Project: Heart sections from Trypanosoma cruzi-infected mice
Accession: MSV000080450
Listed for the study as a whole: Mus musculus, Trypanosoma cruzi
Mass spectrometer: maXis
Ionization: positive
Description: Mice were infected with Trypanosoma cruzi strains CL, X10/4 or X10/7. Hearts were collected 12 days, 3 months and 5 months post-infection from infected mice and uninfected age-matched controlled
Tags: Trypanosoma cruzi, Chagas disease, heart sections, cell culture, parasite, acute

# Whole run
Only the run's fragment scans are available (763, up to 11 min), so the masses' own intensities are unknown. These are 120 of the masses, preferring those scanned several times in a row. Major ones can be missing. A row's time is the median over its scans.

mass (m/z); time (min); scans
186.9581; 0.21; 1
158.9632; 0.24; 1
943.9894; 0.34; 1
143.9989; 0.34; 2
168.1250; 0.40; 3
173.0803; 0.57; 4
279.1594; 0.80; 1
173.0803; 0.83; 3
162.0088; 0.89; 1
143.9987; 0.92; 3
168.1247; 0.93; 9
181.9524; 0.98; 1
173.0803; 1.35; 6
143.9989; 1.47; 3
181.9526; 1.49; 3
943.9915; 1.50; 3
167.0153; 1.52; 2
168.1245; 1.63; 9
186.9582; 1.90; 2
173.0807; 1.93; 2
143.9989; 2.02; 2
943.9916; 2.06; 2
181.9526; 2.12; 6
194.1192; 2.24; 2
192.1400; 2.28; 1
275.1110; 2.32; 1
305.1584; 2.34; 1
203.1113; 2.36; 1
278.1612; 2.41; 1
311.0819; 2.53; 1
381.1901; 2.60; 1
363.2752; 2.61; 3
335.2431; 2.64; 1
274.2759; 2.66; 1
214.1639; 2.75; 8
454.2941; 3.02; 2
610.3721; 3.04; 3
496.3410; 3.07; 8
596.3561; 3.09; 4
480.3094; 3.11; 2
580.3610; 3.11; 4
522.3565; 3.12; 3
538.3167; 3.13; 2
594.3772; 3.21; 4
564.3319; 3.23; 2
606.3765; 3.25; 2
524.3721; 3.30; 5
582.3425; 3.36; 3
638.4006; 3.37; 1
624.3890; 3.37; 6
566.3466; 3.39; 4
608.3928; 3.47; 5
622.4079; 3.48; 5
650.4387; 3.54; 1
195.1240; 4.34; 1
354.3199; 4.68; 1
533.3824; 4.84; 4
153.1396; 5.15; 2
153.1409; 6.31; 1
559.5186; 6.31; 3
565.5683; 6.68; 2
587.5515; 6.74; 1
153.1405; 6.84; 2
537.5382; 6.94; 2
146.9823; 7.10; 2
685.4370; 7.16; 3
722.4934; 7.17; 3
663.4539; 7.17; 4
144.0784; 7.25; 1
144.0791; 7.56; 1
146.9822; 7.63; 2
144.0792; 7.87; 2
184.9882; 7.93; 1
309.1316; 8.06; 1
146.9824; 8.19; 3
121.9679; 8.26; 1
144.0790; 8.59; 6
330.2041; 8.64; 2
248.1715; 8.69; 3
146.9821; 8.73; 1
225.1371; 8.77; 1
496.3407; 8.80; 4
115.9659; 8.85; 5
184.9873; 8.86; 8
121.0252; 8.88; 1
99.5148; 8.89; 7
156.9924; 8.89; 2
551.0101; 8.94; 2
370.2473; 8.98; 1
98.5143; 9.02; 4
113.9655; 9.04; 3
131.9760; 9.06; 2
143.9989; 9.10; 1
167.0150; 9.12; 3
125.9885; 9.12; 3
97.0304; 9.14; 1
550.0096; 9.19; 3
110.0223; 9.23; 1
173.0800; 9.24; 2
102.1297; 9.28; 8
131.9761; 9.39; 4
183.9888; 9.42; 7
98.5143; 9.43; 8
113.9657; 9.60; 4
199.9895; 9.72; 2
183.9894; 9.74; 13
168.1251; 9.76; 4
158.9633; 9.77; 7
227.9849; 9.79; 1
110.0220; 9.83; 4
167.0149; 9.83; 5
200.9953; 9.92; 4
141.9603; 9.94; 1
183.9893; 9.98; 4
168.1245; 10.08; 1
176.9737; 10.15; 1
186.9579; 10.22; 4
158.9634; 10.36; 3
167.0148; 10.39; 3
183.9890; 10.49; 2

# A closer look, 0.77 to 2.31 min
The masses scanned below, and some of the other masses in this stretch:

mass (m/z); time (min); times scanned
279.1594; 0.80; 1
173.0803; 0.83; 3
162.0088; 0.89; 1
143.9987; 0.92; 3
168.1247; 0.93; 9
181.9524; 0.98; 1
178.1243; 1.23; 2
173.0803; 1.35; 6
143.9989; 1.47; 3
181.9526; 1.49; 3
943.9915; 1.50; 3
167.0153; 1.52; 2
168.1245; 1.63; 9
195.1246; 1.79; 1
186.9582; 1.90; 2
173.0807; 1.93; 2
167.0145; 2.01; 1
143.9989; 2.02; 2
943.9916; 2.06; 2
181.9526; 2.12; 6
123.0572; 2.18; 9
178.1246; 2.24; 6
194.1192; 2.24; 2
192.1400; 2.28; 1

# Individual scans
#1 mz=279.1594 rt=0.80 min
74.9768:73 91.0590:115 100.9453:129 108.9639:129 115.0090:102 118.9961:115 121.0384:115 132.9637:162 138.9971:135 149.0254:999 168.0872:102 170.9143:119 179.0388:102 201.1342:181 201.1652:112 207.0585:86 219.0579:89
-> Composition C16H23O4+; not identified further. This scan alone may not settle the call. Some main peaks are unassigned, so the spectrum may be mixed.

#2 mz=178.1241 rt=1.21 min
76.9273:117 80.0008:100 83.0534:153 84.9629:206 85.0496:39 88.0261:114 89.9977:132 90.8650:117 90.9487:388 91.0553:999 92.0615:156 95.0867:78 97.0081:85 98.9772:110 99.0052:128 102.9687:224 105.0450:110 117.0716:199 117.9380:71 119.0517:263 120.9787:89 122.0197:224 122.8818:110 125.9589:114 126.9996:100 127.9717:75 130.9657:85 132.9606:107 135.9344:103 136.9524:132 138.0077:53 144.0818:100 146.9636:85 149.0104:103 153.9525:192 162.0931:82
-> Tentative composition C11H16NO+. Some main peaks are unassigned, so the spectrum may be mixed.

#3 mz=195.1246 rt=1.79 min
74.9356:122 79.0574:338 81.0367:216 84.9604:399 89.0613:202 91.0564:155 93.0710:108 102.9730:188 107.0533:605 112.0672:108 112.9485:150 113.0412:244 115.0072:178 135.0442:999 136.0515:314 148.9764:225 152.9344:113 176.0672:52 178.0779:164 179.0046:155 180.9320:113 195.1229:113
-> Losses from the precursor: C3H9N to 136.0515.

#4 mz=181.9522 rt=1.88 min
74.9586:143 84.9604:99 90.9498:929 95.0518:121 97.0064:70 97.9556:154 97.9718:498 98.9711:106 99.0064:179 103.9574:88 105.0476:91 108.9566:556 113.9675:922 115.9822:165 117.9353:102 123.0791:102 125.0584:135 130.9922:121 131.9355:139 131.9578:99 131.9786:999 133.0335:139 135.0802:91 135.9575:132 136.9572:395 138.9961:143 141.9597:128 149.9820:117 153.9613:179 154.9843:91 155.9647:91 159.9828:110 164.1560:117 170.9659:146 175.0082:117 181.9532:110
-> Likely inorganic or metal-containing ion. This scan alone may not settle the call.

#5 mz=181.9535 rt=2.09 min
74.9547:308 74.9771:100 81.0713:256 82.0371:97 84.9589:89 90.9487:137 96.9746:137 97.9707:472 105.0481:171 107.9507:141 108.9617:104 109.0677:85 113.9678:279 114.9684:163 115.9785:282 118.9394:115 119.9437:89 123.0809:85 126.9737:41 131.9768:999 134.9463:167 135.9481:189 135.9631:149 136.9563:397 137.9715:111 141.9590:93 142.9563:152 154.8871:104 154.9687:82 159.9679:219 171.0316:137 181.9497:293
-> Likely inorganic or metal-containing ion. This scan alone may not settle the call.

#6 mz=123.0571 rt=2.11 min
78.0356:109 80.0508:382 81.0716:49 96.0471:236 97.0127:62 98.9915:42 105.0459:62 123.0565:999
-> Losses from the precursor: H2O to 105.0459, HCN to 96.0471, HNCO to 80.0508, CH3NO to 78.0356.

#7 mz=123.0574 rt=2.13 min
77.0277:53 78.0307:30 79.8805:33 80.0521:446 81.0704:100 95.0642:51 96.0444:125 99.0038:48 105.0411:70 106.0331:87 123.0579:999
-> Losses from the precursor: HNCO to 80.0521.

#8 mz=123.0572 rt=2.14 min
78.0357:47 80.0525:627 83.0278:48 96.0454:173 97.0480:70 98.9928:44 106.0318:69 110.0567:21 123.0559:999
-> Losses from the precursor: NH3 to 106.0318, HCN to 96.0454, HNCO to 80.0525.

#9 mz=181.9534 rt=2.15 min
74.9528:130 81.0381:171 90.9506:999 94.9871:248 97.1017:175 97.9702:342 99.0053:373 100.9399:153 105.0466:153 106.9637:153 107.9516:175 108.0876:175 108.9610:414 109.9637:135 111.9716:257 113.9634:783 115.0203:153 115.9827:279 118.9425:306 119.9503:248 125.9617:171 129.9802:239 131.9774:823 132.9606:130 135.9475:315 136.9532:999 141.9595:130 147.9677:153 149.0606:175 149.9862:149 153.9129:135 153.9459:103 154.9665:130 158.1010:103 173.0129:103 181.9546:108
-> Likely inorganic or metal-containing ion.

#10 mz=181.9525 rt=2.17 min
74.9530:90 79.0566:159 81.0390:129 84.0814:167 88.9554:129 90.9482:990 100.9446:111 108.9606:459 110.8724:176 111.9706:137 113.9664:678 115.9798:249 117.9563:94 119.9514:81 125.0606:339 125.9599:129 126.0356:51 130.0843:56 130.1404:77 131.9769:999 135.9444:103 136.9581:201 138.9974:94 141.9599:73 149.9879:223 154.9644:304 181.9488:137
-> Likely inorganic or metal-containing ion.

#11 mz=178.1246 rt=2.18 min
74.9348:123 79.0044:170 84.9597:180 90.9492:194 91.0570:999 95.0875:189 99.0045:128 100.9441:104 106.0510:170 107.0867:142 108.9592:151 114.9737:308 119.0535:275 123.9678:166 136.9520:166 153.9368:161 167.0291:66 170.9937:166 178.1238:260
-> Composition C11H16NO+; not identified further. This scan alone may not settle the call. Some main peaks are unassigned, so the spectrum may be mixed.

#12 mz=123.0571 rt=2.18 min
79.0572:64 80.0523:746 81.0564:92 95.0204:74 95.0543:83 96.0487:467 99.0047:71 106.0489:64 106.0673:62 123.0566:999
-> Losses from the precursor: HNCO to 80.0523.

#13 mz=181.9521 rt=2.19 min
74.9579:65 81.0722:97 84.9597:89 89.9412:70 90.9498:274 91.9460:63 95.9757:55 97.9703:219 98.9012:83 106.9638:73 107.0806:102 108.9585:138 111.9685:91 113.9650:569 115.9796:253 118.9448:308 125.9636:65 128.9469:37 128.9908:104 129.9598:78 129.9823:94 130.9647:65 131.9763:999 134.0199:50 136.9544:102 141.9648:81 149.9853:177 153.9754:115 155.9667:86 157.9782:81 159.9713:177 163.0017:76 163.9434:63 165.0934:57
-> Likely inorganic or metal-containing ion.

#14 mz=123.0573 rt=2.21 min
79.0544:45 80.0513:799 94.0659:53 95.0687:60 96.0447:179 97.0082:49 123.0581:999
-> Losses from the precursor: HNCO to 80.0513.

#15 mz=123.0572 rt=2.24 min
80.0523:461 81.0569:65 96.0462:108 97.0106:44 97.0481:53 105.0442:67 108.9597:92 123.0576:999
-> Losses from the precursor: HCN to 96.0462, HNCO to 80.0523.

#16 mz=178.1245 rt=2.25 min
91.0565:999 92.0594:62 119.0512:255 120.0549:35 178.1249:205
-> Tentative composition C11H16NO+. This scan alone may not settle the call. Some main peaks are unassigned, so the spectrum may be mixed.

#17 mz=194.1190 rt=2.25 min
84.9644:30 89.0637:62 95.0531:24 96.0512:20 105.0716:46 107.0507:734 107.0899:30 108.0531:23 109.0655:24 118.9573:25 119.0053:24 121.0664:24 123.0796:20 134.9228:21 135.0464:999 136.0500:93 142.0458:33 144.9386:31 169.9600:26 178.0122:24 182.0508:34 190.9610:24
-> Composition C11H16NO2+; not identified further. This scan alone may not settle the call.

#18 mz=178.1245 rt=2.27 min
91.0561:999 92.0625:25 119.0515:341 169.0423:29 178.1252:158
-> Composition C11H16NO+; not identified further. This scan alone may not settle the call. Some main peaks are unassigned, so the spectrum may be mixed.

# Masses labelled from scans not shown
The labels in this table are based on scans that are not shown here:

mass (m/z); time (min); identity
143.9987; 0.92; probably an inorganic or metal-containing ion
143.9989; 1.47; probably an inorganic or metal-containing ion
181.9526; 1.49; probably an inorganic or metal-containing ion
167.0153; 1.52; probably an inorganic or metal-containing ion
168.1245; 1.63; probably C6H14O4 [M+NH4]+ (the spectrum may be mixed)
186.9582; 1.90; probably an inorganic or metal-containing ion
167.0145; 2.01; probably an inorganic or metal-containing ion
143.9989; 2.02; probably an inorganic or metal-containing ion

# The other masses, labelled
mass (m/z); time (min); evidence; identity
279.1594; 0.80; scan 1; probably C16H23O4+ (the spectrum may be mixed)
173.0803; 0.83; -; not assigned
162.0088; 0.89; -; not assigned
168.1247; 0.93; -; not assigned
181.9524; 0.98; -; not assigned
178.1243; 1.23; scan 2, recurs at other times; tentatively C11H16NO+ (the spectrum may be mixed) (perhaps background, or a peak's tail)
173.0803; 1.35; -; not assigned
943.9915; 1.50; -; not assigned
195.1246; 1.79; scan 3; not assigned
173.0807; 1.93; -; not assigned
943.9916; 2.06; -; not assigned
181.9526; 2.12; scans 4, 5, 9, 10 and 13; probably an inorganic or metal-containing ion
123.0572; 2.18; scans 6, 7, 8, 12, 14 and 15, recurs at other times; not assigned (perhaps background, or a peak's tail)
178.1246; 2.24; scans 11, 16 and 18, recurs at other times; probably C11H16NO+ (the spectrum may be mixed) (perhaps background, or a peak's tail)
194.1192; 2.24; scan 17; probably C11H16NO2+
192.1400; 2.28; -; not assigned